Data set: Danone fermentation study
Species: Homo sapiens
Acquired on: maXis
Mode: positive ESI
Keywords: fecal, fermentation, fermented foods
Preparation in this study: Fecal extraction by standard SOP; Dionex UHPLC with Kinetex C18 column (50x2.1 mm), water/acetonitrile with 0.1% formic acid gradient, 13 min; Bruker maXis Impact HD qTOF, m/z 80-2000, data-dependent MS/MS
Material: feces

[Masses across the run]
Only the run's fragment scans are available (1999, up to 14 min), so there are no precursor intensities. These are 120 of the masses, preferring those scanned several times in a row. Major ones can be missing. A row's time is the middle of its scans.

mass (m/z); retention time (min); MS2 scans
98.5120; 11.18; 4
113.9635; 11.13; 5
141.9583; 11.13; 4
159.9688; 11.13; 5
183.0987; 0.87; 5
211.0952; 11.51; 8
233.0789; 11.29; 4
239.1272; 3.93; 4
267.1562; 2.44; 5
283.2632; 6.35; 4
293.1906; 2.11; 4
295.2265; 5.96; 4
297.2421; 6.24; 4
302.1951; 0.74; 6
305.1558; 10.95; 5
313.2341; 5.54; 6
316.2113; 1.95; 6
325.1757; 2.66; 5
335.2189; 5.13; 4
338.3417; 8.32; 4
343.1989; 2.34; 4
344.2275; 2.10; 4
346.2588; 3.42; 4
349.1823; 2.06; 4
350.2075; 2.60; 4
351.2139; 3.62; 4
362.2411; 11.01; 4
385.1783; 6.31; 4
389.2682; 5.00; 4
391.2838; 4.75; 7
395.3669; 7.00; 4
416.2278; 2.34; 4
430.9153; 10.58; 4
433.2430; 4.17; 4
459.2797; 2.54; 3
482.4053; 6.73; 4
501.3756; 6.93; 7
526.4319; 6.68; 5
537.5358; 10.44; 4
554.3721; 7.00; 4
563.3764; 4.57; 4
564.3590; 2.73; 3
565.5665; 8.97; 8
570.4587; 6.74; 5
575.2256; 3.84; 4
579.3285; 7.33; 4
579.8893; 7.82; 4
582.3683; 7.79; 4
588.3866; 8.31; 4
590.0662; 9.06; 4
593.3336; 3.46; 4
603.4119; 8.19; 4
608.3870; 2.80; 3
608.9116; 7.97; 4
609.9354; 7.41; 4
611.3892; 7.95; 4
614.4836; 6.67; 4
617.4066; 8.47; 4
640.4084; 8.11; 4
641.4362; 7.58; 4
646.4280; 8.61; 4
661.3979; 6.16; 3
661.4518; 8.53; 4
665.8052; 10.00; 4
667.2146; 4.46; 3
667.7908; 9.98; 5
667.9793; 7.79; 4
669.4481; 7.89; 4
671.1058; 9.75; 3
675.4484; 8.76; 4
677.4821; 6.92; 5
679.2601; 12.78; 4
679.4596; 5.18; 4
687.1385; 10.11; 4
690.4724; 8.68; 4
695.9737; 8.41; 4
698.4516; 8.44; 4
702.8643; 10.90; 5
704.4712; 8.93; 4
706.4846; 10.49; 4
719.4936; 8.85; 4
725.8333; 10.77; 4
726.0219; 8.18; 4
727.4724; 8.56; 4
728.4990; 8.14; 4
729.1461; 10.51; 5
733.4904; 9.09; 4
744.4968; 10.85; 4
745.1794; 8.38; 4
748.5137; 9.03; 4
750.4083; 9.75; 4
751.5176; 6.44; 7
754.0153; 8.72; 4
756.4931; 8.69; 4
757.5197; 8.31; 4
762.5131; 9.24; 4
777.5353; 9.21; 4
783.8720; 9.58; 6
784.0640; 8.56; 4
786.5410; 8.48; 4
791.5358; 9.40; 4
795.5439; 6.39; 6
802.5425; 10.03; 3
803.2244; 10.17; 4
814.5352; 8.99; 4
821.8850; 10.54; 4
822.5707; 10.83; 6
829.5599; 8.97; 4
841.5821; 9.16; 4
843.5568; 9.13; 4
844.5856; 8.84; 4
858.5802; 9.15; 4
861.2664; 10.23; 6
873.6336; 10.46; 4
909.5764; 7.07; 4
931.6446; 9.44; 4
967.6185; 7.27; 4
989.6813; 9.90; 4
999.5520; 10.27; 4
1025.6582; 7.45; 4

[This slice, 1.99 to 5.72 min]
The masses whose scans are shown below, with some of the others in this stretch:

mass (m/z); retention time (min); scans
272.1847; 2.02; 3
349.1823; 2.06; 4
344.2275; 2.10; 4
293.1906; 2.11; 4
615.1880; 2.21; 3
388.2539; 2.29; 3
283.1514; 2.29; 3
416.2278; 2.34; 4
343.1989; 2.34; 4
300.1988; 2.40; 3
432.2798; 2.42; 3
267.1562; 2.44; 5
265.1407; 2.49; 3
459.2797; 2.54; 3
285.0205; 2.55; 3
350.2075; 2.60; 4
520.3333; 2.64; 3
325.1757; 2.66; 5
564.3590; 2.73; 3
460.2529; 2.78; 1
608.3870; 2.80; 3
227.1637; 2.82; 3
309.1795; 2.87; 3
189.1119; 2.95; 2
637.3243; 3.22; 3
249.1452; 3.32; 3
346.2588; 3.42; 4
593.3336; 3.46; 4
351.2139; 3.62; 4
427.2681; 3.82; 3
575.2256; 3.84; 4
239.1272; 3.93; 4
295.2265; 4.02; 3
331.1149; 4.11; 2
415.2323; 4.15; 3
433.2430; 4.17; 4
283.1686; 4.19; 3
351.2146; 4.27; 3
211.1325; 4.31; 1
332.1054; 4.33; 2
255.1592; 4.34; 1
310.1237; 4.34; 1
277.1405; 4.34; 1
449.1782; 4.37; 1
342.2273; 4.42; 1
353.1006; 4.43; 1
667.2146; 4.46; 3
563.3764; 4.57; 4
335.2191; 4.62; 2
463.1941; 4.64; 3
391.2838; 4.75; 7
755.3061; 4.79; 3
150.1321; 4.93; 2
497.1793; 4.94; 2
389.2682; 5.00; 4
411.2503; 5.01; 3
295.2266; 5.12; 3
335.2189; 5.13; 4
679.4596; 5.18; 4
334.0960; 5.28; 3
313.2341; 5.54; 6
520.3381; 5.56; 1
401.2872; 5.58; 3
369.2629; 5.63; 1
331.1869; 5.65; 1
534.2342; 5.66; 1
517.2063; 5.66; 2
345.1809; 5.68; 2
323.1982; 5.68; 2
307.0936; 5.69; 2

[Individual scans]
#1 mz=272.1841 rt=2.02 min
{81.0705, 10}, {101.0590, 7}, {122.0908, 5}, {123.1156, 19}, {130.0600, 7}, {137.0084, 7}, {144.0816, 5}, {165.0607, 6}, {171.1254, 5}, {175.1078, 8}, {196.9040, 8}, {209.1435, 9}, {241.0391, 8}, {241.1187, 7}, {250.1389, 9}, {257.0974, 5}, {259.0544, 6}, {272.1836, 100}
Best ion formula, uncertain: C14H26NO4+. This scan alone may not settle the call.

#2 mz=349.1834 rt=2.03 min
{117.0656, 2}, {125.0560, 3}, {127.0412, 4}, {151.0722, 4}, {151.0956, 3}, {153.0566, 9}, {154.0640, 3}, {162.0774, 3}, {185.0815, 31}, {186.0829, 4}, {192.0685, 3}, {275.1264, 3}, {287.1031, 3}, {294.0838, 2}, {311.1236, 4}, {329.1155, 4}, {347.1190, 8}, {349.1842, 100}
Best ion formula, uncertain: C14H30NaO8+. Another ion of the same compound would help confirm this.

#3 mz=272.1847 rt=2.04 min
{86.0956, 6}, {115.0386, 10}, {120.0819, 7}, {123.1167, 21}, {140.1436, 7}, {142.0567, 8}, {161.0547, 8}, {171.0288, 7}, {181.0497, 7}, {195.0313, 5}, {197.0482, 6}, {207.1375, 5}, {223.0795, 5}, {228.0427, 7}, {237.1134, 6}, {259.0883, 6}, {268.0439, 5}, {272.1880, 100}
Fragments with one fitting formula: 140.1436 C9H18N+, 123.1167 C9H15+, 115.0386 C5H7O3+, 86.0956 C5H12N+.

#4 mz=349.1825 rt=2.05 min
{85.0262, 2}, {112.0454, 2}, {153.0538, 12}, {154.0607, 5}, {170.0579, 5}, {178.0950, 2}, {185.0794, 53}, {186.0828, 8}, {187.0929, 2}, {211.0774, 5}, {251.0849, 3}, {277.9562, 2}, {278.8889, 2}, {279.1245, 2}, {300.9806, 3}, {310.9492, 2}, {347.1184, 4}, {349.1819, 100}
Best ion formula, uncertain: C14H30NaO8+. Another ion of the same compound would help confirm this.

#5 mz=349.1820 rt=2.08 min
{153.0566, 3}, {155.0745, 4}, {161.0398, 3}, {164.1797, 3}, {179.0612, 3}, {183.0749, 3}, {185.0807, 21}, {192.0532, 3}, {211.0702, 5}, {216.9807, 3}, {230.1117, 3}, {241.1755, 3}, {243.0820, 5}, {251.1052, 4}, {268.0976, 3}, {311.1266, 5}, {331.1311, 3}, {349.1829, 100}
Best ion formula, uncertain: C14H30NaO8+. Another ion of the same compound would help confirm this.

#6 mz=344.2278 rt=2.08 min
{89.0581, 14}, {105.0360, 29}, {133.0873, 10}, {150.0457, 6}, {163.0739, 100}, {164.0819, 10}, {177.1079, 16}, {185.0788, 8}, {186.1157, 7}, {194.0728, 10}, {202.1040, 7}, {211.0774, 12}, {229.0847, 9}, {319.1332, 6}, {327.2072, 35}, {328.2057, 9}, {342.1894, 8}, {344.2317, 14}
Best ion formula, uncertain: C14H34NO8+. This scan alone may not settle the call. Some main peaks are unassigned, so the spectrum may be mixed.

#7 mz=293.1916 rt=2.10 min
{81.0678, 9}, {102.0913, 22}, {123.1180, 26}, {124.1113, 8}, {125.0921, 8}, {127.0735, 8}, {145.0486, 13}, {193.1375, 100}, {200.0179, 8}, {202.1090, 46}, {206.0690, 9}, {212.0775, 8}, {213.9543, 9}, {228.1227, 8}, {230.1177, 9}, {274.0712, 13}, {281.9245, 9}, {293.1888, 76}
Not annotated.

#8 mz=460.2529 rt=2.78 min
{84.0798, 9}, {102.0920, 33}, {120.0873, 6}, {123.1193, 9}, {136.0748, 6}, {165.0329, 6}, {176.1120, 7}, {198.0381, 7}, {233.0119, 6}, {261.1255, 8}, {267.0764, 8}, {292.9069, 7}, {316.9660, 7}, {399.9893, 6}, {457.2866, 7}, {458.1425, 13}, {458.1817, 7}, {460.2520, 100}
Fragments with one fitting formula: 102.0920 C5H12NO+, 84.0798 C5H10N+.

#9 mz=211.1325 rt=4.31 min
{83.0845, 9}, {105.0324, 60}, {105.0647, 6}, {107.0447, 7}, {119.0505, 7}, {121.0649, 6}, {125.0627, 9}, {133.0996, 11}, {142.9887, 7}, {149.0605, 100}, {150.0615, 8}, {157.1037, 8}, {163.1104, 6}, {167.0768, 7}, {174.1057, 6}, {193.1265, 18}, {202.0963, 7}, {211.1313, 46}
The ion is C12H19O3+. This scan alone may not settle the call.

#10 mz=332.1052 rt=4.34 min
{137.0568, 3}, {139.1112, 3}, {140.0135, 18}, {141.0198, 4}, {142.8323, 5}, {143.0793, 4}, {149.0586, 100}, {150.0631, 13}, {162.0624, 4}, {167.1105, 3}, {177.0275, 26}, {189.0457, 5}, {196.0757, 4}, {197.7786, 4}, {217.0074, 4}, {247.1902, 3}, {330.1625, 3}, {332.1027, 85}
Likely formula C18H18ClNO3 ([M+H]+, ion C18H19ClNO3+). This scan alone may not settle the call. Confidence 0.73.
Assigned peaks:
- 149.0586 C9H9O2+
- 189.0457 C12H10Cl+
- 196.0757 C13H10NO+
- 332.1027 C18H19ClNO3+ (precursor)

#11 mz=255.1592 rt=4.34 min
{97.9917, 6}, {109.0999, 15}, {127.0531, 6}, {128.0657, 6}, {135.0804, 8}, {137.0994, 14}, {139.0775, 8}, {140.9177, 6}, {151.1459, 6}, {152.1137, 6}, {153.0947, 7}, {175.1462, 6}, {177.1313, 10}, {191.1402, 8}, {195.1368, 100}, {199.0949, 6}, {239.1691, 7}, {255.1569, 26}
Best ion formula, uncertain: C14H23O4+. Confidence 0.53.
Assigned peaks:
- 127.0531 C10H7+
- 135.0804 C9H11O+
- 195.1368 C12H19O2+ (loss of C2H4O2)
- 255.1569 C14H23O4+ (precursor)

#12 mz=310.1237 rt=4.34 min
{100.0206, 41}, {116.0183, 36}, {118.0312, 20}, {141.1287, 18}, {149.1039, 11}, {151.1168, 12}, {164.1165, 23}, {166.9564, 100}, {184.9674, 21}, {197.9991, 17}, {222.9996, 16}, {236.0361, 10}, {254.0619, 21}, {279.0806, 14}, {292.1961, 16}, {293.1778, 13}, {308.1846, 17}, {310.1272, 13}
Likely formula C12H24NO4PS ([M+H]+, ion C12H25NO4PS+). This scan alone may not settle the call. Confidence 0.77.
Assigned peaks:
- 100.0206 C4H6NS+
- 118.0312 C4H8NOS+
- 166.9564 C3H4O4PS+
- 197.9991 C4H9NO4PS+
- 254.0619 C8H17NO4PS+ (loss of C4H8)
- 279.0806 C11H20O4PS+ (loss of CH5N)

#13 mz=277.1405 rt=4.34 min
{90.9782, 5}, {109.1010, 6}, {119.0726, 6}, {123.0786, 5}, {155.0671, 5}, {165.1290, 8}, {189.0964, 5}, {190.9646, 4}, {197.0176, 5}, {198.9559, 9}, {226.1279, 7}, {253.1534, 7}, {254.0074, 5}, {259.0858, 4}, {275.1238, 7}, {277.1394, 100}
Best ion formula, uncertain: C14H22NaO4+. Another ion of the same compound would help confirm this.

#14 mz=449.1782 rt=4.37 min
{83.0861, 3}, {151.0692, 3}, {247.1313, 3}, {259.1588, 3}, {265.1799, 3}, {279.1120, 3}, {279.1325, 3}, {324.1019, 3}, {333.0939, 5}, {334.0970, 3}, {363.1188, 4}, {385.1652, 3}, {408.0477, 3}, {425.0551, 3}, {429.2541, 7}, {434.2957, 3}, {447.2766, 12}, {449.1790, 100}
Best ion formula, uncertain: C21H30NaO9+. This scan alone may not settle the call.

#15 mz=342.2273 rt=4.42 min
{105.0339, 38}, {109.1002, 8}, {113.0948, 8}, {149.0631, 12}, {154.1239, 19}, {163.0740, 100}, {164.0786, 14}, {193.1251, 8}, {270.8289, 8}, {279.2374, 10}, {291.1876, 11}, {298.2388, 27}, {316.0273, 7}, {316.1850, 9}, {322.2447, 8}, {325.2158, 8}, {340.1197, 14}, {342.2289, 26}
Best ion formula, uncertain: C18H32NO5+.

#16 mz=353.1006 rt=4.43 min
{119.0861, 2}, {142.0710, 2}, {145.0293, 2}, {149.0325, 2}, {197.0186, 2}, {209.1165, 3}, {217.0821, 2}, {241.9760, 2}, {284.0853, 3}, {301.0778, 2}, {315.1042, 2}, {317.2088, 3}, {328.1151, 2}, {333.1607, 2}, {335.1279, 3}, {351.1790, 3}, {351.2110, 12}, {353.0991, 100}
Best ion formula, uncertain: C18H18NaO6+. This scan alone may not settle the call.

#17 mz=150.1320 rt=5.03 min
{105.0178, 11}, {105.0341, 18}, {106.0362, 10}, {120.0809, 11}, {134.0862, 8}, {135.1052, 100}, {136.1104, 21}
Unassigned.

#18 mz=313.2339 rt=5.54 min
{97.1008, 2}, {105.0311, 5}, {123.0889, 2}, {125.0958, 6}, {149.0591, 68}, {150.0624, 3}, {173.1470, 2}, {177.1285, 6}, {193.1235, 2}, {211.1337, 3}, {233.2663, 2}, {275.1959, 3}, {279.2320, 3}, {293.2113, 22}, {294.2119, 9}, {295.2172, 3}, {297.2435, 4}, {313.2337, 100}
Best ion formula, uncertain: C16H34NaO4+. Another ion of the same compound would help confirm this.

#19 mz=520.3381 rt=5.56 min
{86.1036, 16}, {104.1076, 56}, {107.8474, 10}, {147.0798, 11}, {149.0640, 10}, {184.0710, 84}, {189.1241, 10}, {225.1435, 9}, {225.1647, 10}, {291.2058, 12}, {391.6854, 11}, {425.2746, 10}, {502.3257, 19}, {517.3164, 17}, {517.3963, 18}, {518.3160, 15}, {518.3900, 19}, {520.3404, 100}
The ion is C26H51NO7P+.

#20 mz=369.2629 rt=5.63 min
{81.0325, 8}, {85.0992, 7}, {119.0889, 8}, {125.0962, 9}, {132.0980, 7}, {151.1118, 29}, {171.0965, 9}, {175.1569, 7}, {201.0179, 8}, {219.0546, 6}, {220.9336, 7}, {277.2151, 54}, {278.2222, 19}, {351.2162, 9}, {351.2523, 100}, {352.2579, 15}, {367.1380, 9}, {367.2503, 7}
Likely formula C21H36O5 ([M+H]+, ion C21H37O5+). Confidence 0.81.
Assigned peaks:
- 81.0325 C5H5O+
- 125.0962 C8H13O+
- 151.1118 C10H15O+
- 277.2151 C18H29O2+ (loss of C3H8O3)
- 278.2222 C18H30O2+•
- 351.2523 C21H35O4+ (loss of H2O)

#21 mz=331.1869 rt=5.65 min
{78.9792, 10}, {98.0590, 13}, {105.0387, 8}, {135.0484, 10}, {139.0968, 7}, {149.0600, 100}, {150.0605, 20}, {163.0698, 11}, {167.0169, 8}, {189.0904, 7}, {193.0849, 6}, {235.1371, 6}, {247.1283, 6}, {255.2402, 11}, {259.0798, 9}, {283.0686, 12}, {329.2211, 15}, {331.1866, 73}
Best ion formula, uncertain: C18H28NaO4+. This scan alone may not settle the call. Confidence 0.79.
Assigned peaks:
- 78.9792 C2NaO2+
- 149.0600 C9H9O2+
- 189.0904 C12H13O2+
- 193.0849 C11H13O3+
- 331.1866 C18H28NaO4+ (precursor)

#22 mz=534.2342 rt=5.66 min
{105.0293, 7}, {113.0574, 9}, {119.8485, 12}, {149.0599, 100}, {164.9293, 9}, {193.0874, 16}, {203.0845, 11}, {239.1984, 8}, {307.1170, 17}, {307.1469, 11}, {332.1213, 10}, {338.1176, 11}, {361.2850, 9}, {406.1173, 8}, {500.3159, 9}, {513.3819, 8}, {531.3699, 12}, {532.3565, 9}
Likely formula C27H32O10 ([M+NH4]+, ion C27H36NO10+). Confidence 0.87. Likely class: Benzene and substituted derivatives. This scan alone may not settle the call.
Assigned peaks:
- 149.0599 C9H9O2+
- 193.0874 C14H11N+•
- 203.0845 C16H11+
- 307.1170 C16H19O6+
- 307.1469 C24H19+
Ranked candidates for C27H32O10 [M+NH4]+:
- 16% O=C(CCCC(=O)OCCOCCOC(=O)c1ccccc1)OCCOCCOC(=O)c1ccccc1 (in silico)
- 84% something else

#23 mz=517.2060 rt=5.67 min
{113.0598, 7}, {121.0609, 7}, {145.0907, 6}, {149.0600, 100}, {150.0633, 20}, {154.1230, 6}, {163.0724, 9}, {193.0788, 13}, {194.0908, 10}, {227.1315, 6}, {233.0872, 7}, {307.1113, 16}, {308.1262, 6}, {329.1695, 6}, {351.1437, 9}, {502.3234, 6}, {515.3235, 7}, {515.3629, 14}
Comes out with scan 22, and together they fit one molecule, C27H32O10, as [M+NH4]+ there and [M+H]+ here. The ion is then C27H33O10+.
Assigned peaks:
- 113.0598 C6H9O2+
- 149.0600 C9H9O2+
- 351.1437 C18H23O7+

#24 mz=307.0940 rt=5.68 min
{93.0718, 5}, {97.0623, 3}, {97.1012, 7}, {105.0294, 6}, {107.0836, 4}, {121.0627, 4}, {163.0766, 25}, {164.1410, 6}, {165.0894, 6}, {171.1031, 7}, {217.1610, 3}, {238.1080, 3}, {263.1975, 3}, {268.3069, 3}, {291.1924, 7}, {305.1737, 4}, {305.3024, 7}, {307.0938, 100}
Best ion formula, uncertain: C17H16NaO4+.

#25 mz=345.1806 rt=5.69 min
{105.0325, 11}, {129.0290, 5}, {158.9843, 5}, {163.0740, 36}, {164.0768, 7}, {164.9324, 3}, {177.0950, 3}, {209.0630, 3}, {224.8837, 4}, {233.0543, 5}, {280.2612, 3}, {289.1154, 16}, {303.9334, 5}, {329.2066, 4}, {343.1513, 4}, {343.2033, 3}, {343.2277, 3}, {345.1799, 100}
Best ion formula, uncertain: C19H25N2O4+.

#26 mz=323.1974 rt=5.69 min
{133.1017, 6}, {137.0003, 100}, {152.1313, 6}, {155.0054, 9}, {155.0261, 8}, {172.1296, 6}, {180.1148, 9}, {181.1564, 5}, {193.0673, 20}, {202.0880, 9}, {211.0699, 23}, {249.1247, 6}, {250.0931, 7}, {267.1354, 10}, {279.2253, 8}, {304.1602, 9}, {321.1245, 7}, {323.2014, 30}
Best ion formula, uncertain: C15H32O5P+. This scan alone may not settle the call. Confidence 0.69.
Assigned peaks:
- 133.1017 C10H13+
- 137.0003 C3H6O4P+
- 249.1247 C11H22O4P+ (loss of C4H10O)
- 267.1354 C11H24O5P+ (loss of C4H8)
- 323.2014 C15H32O5P+ (precursor)
Ranked candidates for C15H31O5P [M+H]+:
- 16% (1-dodecoxy-1-oxopropan-2-yl)phosphonic acid, CCCCCCCCCCCCOC(=O)C(C)P(=O)(O)O
- 4% butyl 3-dibutoxyphosphorylpropanoate, CCCCOC(=O)CCP(=O)(OCCCC)OCCCC
- 3% (3-dodecoxy-3-oxopropyl)phosphonic acid, CCCCCCCCCCCCOC(=O)CCP(=O)(O)O
- 3% butyl 3-[bis[(2-methylpropan-2-yl)oxy]phosphoryl]propanoate, CCCCOC(=O)CCP(=O)(OC(C)(C)C)OC(C)(C)C
- 74% something else

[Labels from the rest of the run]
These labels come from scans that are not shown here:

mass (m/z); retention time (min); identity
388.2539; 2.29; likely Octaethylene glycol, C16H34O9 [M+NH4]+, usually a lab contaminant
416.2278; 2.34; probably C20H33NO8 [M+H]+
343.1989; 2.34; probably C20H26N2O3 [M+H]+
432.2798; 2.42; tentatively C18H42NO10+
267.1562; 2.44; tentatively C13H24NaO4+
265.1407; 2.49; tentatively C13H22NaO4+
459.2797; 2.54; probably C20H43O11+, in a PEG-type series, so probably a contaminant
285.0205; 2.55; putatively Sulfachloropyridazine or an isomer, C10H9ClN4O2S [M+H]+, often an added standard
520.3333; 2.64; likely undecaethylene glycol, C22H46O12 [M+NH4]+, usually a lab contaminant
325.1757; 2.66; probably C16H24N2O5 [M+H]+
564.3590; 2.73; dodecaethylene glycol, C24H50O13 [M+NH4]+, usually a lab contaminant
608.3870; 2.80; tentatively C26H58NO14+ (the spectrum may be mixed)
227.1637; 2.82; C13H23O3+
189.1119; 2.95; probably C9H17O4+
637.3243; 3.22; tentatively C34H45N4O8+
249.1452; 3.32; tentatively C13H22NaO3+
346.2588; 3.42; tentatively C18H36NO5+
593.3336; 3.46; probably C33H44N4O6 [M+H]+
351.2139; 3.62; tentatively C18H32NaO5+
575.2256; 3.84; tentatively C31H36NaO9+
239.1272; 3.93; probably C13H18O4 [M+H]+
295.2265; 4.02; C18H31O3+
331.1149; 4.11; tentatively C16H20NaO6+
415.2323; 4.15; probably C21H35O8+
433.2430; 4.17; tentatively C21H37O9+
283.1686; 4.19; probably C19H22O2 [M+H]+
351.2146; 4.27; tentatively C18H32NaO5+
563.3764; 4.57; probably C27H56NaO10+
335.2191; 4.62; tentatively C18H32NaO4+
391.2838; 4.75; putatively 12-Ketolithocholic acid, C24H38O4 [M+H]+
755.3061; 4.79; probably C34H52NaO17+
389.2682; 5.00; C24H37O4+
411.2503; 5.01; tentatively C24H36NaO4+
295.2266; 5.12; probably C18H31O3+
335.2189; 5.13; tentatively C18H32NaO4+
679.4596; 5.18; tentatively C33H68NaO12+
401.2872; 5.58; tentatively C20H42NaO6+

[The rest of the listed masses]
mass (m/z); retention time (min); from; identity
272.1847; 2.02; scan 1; tentatively C14H26NO4+
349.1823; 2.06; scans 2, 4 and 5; tentatively C14H30NaO8+
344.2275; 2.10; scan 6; tentatively C14H34NO8+ (the spectrum may be mixed)
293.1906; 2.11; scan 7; not assigned
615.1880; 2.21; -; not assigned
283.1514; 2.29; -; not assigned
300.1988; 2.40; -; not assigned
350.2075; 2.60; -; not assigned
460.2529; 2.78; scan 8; not assigned
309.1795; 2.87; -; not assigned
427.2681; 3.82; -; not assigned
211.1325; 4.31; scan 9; probably C12H19O3+
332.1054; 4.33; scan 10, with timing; probably C18H18ClNO3 [M+H]+, though it may just be [M+Na]+ of the molecule that gives 310.1237 (C12H24NO4PS)
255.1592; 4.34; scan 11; tentatively C14H23O4+
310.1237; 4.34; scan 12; probably C12H24NO4PS [M+H]+
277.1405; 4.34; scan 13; tentatively C14H22NaO4+
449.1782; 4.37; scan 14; tentatively C21H30NaO9+
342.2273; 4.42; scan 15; tentatively C18H32NO5+
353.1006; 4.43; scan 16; tentatively C18H18NaO6+
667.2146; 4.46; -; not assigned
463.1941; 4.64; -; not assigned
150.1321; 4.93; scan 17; not assigned
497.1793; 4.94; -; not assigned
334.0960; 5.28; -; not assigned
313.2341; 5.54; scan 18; tentatively C16H34NaO4+
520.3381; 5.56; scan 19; probably C26H51NO7P+
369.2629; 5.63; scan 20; probably C21H36O5 [M+H]+
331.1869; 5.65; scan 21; tentatively C18H28NaO4+
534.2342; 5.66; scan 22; probably C27H32O10 [M+NH4]+
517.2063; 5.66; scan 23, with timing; probably [M+H]+ of the molecule that gives 534.2342 (C27H32O10)
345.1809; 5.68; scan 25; tentatively C19H25N2O4+
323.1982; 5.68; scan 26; tentatively C15H32O5P+
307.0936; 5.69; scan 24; tentatively C17H16NaO4+

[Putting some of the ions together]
- At 5.66 min, 2 masses probably come from one molecule, C27H32O10: 534.2342 [M+NH4]+ and 517.2063 [M+H]+.